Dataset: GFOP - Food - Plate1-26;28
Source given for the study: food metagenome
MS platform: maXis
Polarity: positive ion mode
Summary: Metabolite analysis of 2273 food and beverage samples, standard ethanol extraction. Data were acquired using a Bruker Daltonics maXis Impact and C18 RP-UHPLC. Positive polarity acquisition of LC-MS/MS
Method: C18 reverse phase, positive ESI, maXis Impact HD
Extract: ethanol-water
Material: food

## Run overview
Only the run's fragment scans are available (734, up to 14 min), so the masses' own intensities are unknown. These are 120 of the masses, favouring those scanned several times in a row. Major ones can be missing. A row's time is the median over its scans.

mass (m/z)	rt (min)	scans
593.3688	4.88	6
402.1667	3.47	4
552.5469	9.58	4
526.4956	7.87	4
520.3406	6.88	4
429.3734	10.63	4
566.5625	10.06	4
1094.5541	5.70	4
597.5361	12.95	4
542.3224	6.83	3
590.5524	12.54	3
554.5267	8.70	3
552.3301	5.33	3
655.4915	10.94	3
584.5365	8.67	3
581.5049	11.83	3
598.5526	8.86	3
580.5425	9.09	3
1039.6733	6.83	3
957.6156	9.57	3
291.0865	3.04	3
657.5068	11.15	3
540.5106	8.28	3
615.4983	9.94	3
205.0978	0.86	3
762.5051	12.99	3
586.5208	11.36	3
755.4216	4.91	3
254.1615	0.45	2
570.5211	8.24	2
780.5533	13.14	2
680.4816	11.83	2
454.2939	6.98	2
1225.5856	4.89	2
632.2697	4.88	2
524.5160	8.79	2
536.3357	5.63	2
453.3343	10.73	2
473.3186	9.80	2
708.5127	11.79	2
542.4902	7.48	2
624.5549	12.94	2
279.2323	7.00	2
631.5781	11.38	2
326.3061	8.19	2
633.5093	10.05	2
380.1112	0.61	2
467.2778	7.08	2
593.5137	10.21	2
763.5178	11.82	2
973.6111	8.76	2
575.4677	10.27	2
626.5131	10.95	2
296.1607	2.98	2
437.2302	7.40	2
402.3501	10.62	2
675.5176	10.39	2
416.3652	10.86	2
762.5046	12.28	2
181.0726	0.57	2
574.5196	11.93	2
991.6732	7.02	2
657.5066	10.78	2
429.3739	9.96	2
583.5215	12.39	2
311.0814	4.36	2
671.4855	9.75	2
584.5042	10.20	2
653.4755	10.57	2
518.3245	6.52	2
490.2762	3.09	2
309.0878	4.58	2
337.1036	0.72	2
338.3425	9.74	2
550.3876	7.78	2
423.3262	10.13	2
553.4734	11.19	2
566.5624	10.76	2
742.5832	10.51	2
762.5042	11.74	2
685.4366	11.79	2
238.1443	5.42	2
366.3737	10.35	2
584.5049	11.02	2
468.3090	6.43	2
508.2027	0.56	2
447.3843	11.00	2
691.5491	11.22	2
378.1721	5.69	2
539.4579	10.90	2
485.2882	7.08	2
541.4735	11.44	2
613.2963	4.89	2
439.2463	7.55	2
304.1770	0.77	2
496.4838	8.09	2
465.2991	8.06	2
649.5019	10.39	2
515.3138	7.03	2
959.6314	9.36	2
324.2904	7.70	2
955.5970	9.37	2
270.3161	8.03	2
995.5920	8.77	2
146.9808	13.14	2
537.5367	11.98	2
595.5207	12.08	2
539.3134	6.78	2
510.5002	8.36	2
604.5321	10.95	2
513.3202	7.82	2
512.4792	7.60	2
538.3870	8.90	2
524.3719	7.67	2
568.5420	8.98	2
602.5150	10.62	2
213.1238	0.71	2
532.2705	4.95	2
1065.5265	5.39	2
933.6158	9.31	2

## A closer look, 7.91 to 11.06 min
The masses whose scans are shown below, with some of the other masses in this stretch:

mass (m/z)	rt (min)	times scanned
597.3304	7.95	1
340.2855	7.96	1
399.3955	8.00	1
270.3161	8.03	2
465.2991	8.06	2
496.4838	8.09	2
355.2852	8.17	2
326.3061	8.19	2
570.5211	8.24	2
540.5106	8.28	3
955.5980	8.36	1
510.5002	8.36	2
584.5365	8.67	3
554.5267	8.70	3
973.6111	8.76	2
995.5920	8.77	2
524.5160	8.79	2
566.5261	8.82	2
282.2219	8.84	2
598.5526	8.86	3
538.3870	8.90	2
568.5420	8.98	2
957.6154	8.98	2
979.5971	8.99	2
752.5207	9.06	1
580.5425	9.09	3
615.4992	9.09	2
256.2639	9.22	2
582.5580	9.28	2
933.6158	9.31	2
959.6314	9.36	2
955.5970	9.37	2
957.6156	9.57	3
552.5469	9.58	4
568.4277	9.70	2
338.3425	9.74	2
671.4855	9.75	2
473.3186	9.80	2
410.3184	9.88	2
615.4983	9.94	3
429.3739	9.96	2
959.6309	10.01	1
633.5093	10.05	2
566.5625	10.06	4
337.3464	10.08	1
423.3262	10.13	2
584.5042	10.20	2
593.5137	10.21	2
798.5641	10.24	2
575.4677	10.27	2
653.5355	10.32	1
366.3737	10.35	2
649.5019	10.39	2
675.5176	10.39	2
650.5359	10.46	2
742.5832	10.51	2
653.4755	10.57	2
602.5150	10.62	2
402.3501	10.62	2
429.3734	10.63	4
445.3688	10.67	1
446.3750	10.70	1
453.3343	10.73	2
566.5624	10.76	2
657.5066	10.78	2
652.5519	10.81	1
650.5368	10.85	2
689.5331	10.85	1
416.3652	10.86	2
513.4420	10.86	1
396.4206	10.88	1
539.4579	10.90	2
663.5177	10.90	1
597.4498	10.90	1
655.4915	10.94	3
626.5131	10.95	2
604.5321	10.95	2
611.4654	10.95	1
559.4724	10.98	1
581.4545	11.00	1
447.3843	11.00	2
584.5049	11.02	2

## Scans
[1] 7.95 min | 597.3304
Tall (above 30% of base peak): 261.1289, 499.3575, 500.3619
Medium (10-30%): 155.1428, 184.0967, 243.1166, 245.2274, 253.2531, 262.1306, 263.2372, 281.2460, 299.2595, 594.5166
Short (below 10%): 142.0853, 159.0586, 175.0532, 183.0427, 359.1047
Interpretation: Tentatively hexadecanoyl-4'-phosphopantetheine, CCCCCCCCCCCCCCCC(=O)SCCNC(=O)CCNC(=O)C(O)C(C)(C)COP(=O)(O)O or a related isomer (C27H53N2O8PS, [M+H]+).
Fragment ions: 155.1428 = C10H19O+; 159.0586 = C6H11N2OS+; 175.0532 = C7H12O3P+; 183.0427 = C5H12O5P+; 184.0967 = C9H14NO3+; 243.1166 = C11H19N2O2S+; 245.2274 = C18H29+; 253.2531 = C17H33O+; 263.2372 = C18H31O+; 299.2595 = C18H35O3+; 359.1047 = C11H24N2O7PS+; 499.3575 = C27H51N2O4S+ loss of H3PO4

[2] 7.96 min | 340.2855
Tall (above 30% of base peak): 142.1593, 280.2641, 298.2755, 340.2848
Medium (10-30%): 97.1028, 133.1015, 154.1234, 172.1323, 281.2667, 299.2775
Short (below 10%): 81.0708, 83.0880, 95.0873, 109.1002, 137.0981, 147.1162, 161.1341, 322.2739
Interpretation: Likely formula C20H37NO3 ([M+H]+, ion C20H38NO3+). Class: Fatty Acyls.
Fragment ions: 81.0708 = C6H9+; 133.1015 = C10H13+; 142.1593 = C9H20N+ loss of C11H18O3; 154.1234 = C9H16NO+ loss of C11H22O2; 161.1341 = C12H17+; 280.2641 = C18H34NO+ loss of C2H4O2; 298.2755 = C18H36NO2+ loss of C2H2O; 322.2739 = C20H36NO2+ loss of H2O; 340.2848 = C20H38NO3+ (precursor)

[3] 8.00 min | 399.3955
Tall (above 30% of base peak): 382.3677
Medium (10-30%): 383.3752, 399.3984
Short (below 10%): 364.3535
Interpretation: Ion formula C24H51N2O2+; adduct and structure open.

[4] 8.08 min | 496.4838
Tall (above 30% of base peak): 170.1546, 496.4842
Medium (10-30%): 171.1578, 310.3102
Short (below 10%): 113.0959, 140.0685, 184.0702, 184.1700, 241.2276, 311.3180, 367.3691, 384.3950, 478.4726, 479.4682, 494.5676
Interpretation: Likely formula C30H61N3O2 ([M+H]+, ion C30H62N3O2+). Class: Fatty Acyls.
Chance of each structure for C30H61N3O2 [M+H]+: CCCCCCCCCCCCCCCC(=O)NCCCCNCCCNC(=O)CCCCCC (in silico), p=0.11; not listed, p=0.89
Fragment ions: 170.1546 = C10H20NO+; 496.4842 = C30H62N3O2+ (precursor)

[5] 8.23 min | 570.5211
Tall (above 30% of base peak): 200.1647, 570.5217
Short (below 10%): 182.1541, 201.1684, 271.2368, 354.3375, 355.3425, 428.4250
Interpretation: Tentative formulas, best first: C33H68N3O4+ 0.87. Top candidate: [M+H]+ of C33H67N3O4. If C33H68N3O4+: assigned ions: 354.3375 C22H44NO2+, 200.1647 C11H22NO2+, 182.1541 C11H20NO+. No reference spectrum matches.

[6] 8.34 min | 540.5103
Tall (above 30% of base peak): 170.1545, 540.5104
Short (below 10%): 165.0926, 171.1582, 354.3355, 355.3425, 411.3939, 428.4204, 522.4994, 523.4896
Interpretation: Best ion formula, uncertain: C32H66N3O3+.
Fragment ions: 170.1545 = C10H20NO+; 540.5104 = C32H66N3O3+ (precursor)

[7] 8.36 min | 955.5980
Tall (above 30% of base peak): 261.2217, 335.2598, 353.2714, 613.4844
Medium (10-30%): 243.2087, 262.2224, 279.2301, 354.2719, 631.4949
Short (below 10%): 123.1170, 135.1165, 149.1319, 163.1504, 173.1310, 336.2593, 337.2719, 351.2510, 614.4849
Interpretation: Neutral losses: C12H20O10 to 631.4949. Small ions: 123.1170 C9H15+. No formula scored well. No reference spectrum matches.

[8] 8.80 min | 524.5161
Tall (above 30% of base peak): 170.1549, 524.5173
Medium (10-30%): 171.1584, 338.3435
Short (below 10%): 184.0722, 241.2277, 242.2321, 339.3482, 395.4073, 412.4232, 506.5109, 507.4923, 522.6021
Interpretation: Tentative formulas, best first: C32H66N3O2+ 0.78. Top candidate: [M+H]+ of C32H65N3O2. If C32H66N3O2+: assigned product ions: 338.3435 C22H44NO+, 241.2277 C14H29N2O+, 170.1549 C10H20NO+. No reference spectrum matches.

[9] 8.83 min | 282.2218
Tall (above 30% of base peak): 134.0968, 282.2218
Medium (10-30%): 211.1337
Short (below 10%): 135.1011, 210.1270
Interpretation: Likely formula C20H27N ([M+H]+, ion C20H28N+). Class: Benzene and substituted derivatives. This scan alone may not settle the call.
Chance of each structure for C20H27N [M+H]+: N-phenyl-4-(2,4,4-trimethylpentan-2-yl)aniline, CC(C)(C)CC(C)(C)c1ccc(Nc2ccccc2)cc1, p=0.29; DBDPA, CC(C)(C)c1ccc(Nc2ccc(C(C)(C)C)cc2)cc1, p=0.03; not listed, p=0.68
Fragment ions: 134.0968 = C9H12N+ loss of C11H16; 282.2218 = C20H28N+ (precursor)

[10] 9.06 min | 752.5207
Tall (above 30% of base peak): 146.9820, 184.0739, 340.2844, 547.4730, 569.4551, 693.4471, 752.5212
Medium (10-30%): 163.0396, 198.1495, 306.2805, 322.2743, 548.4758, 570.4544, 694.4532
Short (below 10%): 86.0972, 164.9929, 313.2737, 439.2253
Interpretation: Best ion formula, uncertain: C42H75NO8P+.
Fragment ions: 86.0972 = C5H12N+; 163.0396 = C9H7O3+; 184.0739 = C5H15NO4P+; 198.1495 = C11H20NO2+; 306.2805 = C20H36NO+; 313.2737 = C19H37O3+; 322.2743 = C20H36NO2+; 439.2253 = C23H36O6P+; 547.4730 = C35H63O4+; 569.4551 = C30H66O7P+ loss of C12H9NO; 570.4544 = C36H60NO4+ loss of C6H15O4P; 752.5212 = C42H75NO8P+ (precursor)

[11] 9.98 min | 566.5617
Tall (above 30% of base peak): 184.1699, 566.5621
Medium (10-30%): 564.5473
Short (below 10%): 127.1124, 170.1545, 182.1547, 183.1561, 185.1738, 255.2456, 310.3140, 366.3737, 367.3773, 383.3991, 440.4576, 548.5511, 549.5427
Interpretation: Likely formula C35H71N3O2 ([M+H]+, ion C35H72N3O2+). Class: Fatty Acyls.
Chance of each structure for C35H71N3O2 [M+H]+: CCCCCCCCCCCCCCCCCCCC(=O)NCCCCNCCCNC(=O)CCCCCCC (in silico), p=0.14; not listed, p=0.86
Fragment ions: 170.1545 = C10H20NO+; 182.1547 = C11H20NO+; 184.1699 = C11H22NO+; 366.3737 = C24H48NO+; 566.5621 = C35H72N3O2+ (precursor)

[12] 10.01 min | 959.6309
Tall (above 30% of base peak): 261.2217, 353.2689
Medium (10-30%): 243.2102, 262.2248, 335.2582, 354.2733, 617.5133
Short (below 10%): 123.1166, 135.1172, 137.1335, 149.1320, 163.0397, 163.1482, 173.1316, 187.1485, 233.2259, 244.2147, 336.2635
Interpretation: Small ions: 163.1482 C12H19+, 123.1166 C9H15+. No formula scored well. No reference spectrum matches.

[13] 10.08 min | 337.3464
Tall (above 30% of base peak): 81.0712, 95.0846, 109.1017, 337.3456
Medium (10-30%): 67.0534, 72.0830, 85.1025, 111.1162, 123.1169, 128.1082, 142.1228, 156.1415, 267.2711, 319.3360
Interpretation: Neutral losses: H2O to 319.3360. Small ions: 123.1169 C9H15+, 109.1017 C8H13+. No formula scored well. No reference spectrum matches.

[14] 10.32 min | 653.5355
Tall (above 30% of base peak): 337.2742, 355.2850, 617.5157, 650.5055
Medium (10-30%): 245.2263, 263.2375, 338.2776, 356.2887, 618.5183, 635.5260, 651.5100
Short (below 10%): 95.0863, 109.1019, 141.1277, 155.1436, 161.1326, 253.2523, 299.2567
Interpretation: Best ion formula, uncertain: C39H73O7+.
Fragment ions: 95.0863 = C7H11+; 109.1019 = C8H13+; 141.1277 = C9H17O+; 155.1436 = C10H19O+; 161.1326 = C12H17+; 245.2263 = C18H29+; 263.2375 = C18H31O+; 337.2742 = C21H37O3+; 355.2850 = C21H39O4+; 617.5157 = C39H69O5+ loss of 2 H2O; 635.5260 = C39H71O6+ loss of H2O

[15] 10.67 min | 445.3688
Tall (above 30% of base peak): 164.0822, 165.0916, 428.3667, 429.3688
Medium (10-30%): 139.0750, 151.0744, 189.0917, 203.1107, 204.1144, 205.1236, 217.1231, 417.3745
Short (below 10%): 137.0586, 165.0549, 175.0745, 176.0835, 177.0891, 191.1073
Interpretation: Likely formula C29H48O3 ([M+H]+, ion C29H49O3+). Class: Prenol lipids.
Chance of each structure for C29H48O3 [M+H]+: Cc1c(C)c2c(c(C)c1O)CC(=O)C(C)(CCCC(C)CCCC(C)CCCC(C)C)O2, p=0.17; Cc1c(C)c2c(c(C)c1O)CCC(C)(CCCC(C)CCCC(C)CCCC1(C)CO1)O2 (in silico), p=0.06; not listed, p=0.77
Fragment ions: 139.0750 = C8H11O2+; 165.0549 = C9H9O3+; 165.0916 = C10H13O2+; 189.0917 = C12H13O2+; 191.1073 = C12H15O2+; 204.1144 = C13H16O2+•; 205.1236 = C13H17O2+; 217.1231 = C14H17O2+; 417.3745 = C28H49O2+ loss of CO; 428.3667 = C29H48O2+•

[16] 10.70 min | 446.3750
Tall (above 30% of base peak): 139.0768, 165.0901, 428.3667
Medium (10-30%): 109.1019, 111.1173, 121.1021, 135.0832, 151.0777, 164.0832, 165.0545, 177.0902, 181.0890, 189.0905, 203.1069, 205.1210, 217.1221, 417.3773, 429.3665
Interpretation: Neutral losses: H2O to 428.3667. Small ions: 121.1021 C9H13+, 111.1173 C8H15+, 109.1019 C8H13+. No formula scored well. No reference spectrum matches.

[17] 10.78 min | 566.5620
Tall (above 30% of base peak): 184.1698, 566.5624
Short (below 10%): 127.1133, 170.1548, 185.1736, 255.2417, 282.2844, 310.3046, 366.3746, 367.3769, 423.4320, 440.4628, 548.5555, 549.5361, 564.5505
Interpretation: Likely formula C35H71N3O2 ([M+H]+, ion C35H72N3O2+).
Chance of each structure for C35H71N3O2 [M+H]+: CCCCCCCCCCCCCCCCCCCC(=O)NCCCCNCCCNC(=O)CCCCCCC (in silico), p=0.14; not listed, p=0.86
Fragment ions: 170.1548 = C10H20NO+; 184.1698 = C11H22NO+; 366.3746 = C24H48NO+; 549.5361 = C35H69N2O2+ loss of NH3; 566.5624 = C35H72N3O2+ (precursor)

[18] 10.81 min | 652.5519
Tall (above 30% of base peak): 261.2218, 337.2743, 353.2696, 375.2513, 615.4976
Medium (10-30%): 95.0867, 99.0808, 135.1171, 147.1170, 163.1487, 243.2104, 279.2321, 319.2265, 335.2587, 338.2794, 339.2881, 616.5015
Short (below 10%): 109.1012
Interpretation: Best ion formula, uncertain: C39H74NO6+.
Fragment ions: 95.0867 = C7H11+; 99.0808 = C6H11O+; 109.1012 = C8H13+; 135.1171 = C10H15+; 147.1170 = C11H15+; 163.1487 = C12H19+; 261.2218 = C18H29O+; 279.2321 = C18H31O2+; 335.2587 = C21H35O3+; 337.2743 = C21H37O3+; 353.2696 = C21H37O4+

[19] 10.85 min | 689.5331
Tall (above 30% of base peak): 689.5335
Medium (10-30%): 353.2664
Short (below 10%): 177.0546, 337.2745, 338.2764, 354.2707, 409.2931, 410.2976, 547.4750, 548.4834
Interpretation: Best ion formula, uncertain: C40H74NaO7+.
Fragment ions: 177.0546 = C10H9O3+; 337.2745 = C21H37O3+; 353.2664 = C19H38NaO4+; 409.2931 = C22H42NaO5+; 547.4750 = C35H63O4+ loss of C5H11NaO3; 689.5335 = C40H74NaO7+ (precursor)

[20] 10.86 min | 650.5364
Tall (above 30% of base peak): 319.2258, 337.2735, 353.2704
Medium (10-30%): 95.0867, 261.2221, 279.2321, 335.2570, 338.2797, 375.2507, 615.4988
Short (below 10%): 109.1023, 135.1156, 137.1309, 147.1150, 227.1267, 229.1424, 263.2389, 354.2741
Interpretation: Best ion formula, uncertain: C39H72NO6+.

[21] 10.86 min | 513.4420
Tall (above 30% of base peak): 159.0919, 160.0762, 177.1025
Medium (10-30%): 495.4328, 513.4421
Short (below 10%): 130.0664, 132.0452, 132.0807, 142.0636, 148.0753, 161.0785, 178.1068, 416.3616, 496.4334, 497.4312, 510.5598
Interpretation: [M+H]+ of C33H56N2O2; probably N-[2-(5-hydroxy-1H-indol-3-yl)ethyl]tricosanamide, CCCCCCCCCCCCCCCCCCCCCCC(=O)NCCc1c[nH]c2ccc(O)cc12 or a near isomer. Class: Indoles and derivatives.
Fragment ions: 130.0664 = C9H8N+; 132.0452 = C8H6NO+; 132.0807 = C9H10N+; 148.0753 = C9H10NO+; 159.0919 = C10H11N2+; 160.0762 = C10H10NO+; 177.1025 = C10H13N2O+; 495.4328 = C33H55N2O+ loss of H2O; 513.4421 = C33H57N2O2+ (precursor)

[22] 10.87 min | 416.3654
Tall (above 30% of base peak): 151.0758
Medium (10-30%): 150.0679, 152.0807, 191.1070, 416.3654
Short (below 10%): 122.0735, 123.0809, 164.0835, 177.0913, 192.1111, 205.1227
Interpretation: Tentative formulas, best first: C24H51NO2P+ 0.10. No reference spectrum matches.

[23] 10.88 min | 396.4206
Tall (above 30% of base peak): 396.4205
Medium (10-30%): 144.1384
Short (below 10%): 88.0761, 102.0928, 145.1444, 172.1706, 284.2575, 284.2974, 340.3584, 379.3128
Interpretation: Likely formula C26H53NO ([M+H]+, ion C26H54NO+). Class: Fatty Acyls.
Chance of each structure for C26H53NO [M+H]+: N-octadecyloctanamide, CCCCCCCCCCCCCCCCCCNC(=O)CCCCCCC, p=0.44; 16-methyl-N-octylheptadecanamide, CCCCCCCCNC(=O)CCCCCCCCCCCCCCC(C)C, p=0.13; not listed, p=0.43
Fragment ions: 88.0761 = C4H10NO+; 144.1384 = C8H18NO+; 172.1706 = C10H22NO+; 340.3584 = C22H46NO+ loss of C4H8; 396.4205 = C26H54NO+ (precursor)

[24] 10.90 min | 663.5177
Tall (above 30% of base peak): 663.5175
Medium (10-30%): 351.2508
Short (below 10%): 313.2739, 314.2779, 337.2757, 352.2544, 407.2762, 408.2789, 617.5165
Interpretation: Likely formula C38H72O7 ([M+Na]+, ion C38H72NaO7+). Class: Glycerolipids.
Chance of each structure for C38H72O7 [M+Na]+: CCCCCCCCCCCCCCCC(=O)OCC(CO)OC(=O)CCCCCCCC(=O)OCCCCCCCCCC (in silico), p=0.07; CCCCCCCCCCCCCCCC(=O)OCC(CO)OC(=O)CCCCCCCCCCCCCCCC(=O)OCC (in silico), p=0.04; not listed, p=0.89
Fragment ions: 313.2739 = C19H37O3+; 337.2757 = C21H37O3+; 351.2508 = C19H36NaO4+; 617.5165 = C37H70NaO5+ loss of CH2O2; 663.5175 = C38H72NaO7+ (precursor)

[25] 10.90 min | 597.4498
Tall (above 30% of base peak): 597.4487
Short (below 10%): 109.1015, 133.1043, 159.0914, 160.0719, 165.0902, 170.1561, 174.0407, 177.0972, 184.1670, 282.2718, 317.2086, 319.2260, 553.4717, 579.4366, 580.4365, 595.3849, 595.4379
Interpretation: Best ion formula, uncertain: C36H62NaO5+.

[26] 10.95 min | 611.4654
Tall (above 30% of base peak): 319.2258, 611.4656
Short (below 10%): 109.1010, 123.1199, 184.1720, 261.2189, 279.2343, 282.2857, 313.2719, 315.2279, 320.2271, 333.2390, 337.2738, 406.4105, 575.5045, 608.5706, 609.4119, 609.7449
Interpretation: Best ion formula, uncertain: C37H64NaO5+.
Fragment ions: 319.2258 = C18H32NaO3+; 611.4656 = C37H64NaO5+ (precursor)

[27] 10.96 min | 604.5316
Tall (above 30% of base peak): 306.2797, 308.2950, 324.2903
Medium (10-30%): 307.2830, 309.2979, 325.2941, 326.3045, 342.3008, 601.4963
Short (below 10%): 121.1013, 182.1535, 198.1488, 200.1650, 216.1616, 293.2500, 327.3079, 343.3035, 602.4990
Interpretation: Tentative formulas, best first: C38H70NO4+ 0.77. Top candidate: [M+NH4]+ of C38H66O4. If C38H70NO4+: peaks explained: 342.3008 C20H40NO3+, 324.2903 C20H38NO2+, 308.2950 C20H38NO+, 306.2797 C20H36NO+, 198.1488 C11H20NO2+. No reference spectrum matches.

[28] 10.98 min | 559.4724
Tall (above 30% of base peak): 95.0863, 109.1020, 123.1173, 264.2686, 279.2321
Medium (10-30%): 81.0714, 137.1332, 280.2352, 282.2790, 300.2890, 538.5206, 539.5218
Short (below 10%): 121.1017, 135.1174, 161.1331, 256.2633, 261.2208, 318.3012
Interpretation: Small ions: 161.1331 C12H17+, 137.1332 C10H17+, 135.1174 C10H15+, 123.1173 C9H15+, 121.1017 C9H13+, 109.1020 C8H13+, 95.0863 C7H11+. No formula scored well. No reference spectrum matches.

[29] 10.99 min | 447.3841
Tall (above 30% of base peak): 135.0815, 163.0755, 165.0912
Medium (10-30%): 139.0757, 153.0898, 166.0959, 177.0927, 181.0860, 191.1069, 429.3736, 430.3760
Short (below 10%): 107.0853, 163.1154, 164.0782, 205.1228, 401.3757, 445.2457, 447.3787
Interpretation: Likely formula C29H50O3 ([M+H]+, ion C29H51O3+). Class: Prenol lipids.
Chance of each structure for C29H50O3 [M+H]+: Tocopherylquinone, CC1=C(C)C(=O)C(CCC(C)(O)CCCC(C)CCCC(C)CCCC(C)C)=C(C)C1=O, p=0.50; CC1=C(C)C(=O)C2(CCC(C)CCCC(C)CCCC(C)CCCC(C)C)OC2(C)C1=O, p=0.06; CC1=C(C)C2=C(CCC(C)(CCCC(C)CCCC(C)CCCC(C)C)O2)C(C)(O)C1=O, p=0.06; Cc1c(O)c(C)c2c(c1CO)OC(C)(CCCC(C)CCCC(C)CCCC(C)C)CC2, p=0.05; CC1=C(C)C(C)(O)C(=O)C2=C1OC(C)(CCCC(C)CCCC(C)CCCC(C)C)CC2, p=0.04; not listed, p=0.29
Fragment ions: 107.0853 = C8H11+; 135.0815 = C9H11O+; 139.0757 = C8H11O2+; 163.0755 = C10H11O2+; 165.0912 = C10H13O2+; 181.0860 = C10H13O3+; 191.1069 = C12H15O2+; 205.1228 = C13H17O2+; 429.3736 = C29H49O2+ loss of H2O

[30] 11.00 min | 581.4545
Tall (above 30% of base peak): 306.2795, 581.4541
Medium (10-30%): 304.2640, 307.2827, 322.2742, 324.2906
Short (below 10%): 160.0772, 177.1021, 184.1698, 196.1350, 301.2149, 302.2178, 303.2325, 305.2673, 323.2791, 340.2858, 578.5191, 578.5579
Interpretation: Best ion formula, uncertain: C36H62NaO4+. This ion alone may not settle the call. Some main peaks are unassigned, so the spectrum may be mixed.

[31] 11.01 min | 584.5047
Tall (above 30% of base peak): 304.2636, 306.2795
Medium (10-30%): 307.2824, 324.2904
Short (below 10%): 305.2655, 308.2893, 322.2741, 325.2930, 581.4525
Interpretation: Likely formula C38H65NO3 ([M+H]+, ion C38H66NO3+). Class: Fatty Acyls.
Chance of each structure for C38H65NO3 [M+H]+: CCC=CCC=CCC=CCCCCCCCC(=O)NCCOC(=O)CCCCCCCC=CCC=CCCCCC (in silico), p=0.11; not listed, p=0.89
Fragment ions: 304.2636 = C20H34NO+; 306.2795 = C20H36NO+; 324.2904 = C20H38NO2+

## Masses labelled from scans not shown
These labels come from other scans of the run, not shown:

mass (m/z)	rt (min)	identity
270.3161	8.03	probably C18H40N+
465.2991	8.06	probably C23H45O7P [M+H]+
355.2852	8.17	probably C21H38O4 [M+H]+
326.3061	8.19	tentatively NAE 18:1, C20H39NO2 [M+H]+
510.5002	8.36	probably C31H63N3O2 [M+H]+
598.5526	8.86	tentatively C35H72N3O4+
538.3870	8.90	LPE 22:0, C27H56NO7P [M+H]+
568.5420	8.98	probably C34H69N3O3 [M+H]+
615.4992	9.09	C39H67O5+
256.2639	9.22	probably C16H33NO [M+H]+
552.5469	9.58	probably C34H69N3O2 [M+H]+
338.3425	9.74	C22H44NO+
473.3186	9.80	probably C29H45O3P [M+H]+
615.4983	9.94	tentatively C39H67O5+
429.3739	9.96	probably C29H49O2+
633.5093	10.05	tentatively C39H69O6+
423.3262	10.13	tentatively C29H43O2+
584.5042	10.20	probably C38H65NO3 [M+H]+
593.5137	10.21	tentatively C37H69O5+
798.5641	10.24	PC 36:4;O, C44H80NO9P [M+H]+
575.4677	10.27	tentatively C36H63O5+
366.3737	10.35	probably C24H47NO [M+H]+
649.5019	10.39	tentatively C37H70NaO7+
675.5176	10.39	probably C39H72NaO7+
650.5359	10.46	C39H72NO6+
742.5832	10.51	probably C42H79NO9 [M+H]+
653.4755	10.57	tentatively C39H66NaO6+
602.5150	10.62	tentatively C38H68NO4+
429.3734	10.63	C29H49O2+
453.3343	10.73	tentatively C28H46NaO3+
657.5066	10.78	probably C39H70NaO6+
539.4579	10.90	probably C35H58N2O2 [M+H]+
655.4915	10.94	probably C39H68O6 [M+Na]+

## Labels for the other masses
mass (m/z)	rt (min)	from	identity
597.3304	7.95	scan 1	tentatively hexadecanoyl-4'-phosphopantetheine or an isomer, C27H53N2O8PS [M+H]+
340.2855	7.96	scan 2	probably C20H37NO3 [M+H]+
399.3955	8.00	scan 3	probably C24H51N2O2+
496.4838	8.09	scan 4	probably C30H61N3O2 [M+H]+
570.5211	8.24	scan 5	not assigned
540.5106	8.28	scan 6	tentatively C32H66N3O3+
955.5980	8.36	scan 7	not assigned
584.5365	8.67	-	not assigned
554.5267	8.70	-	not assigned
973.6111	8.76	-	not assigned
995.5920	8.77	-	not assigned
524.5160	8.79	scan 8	not assigned
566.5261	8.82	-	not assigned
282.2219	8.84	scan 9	probably C20H27N [M+H]+
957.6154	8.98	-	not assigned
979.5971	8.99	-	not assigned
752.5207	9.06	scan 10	tentatively C42H75NO8P+
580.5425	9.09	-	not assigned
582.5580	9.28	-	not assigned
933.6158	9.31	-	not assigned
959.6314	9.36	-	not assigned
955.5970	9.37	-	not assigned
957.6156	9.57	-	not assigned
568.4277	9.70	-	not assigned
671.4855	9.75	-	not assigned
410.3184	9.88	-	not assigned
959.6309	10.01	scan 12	not assigned
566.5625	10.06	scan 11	probably C35H71N3O2 [M+H]+
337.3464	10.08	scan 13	not assigned
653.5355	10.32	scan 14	tentatively C39H73O7+
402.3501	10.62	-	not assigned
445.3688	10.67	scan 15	probably C29H48O3 [M+H]+
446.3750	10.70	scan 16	not assigned
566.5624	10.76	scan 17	probably C35H71N3O2 [M+H]+
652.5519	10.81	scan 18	tentatively C39H74NO6+
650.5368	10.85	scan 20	tentatively C39H72NO6+
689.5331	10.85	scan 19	tentatively C40H74NaO7+
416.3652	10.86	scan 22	not assigned
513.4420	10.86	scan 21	likely N-[2-(5-hydroxy-1H-indol-3-yl)ethyl]tricosanamide or an isomer, C33H56N2O2 [M+H]+
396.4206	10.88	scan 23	probably C26H53NO [M+H]+
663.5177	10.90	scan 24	probably C38H72O7 [M+Na]+
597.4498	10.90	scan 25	tentatively C36H62NaO5+
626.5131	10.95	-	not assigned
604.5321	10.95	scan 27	not assigned
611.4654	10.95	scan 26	tentatively C37H64NaO5+
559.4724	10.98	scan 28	not assigned
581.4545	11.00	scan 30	tentatively C36H62NaO4+ (the spectrum may be mixed)
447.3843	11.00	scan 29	probably C29H50O3 [M+H]+
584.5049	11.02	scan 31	probably C38H65NO3 [M+H]+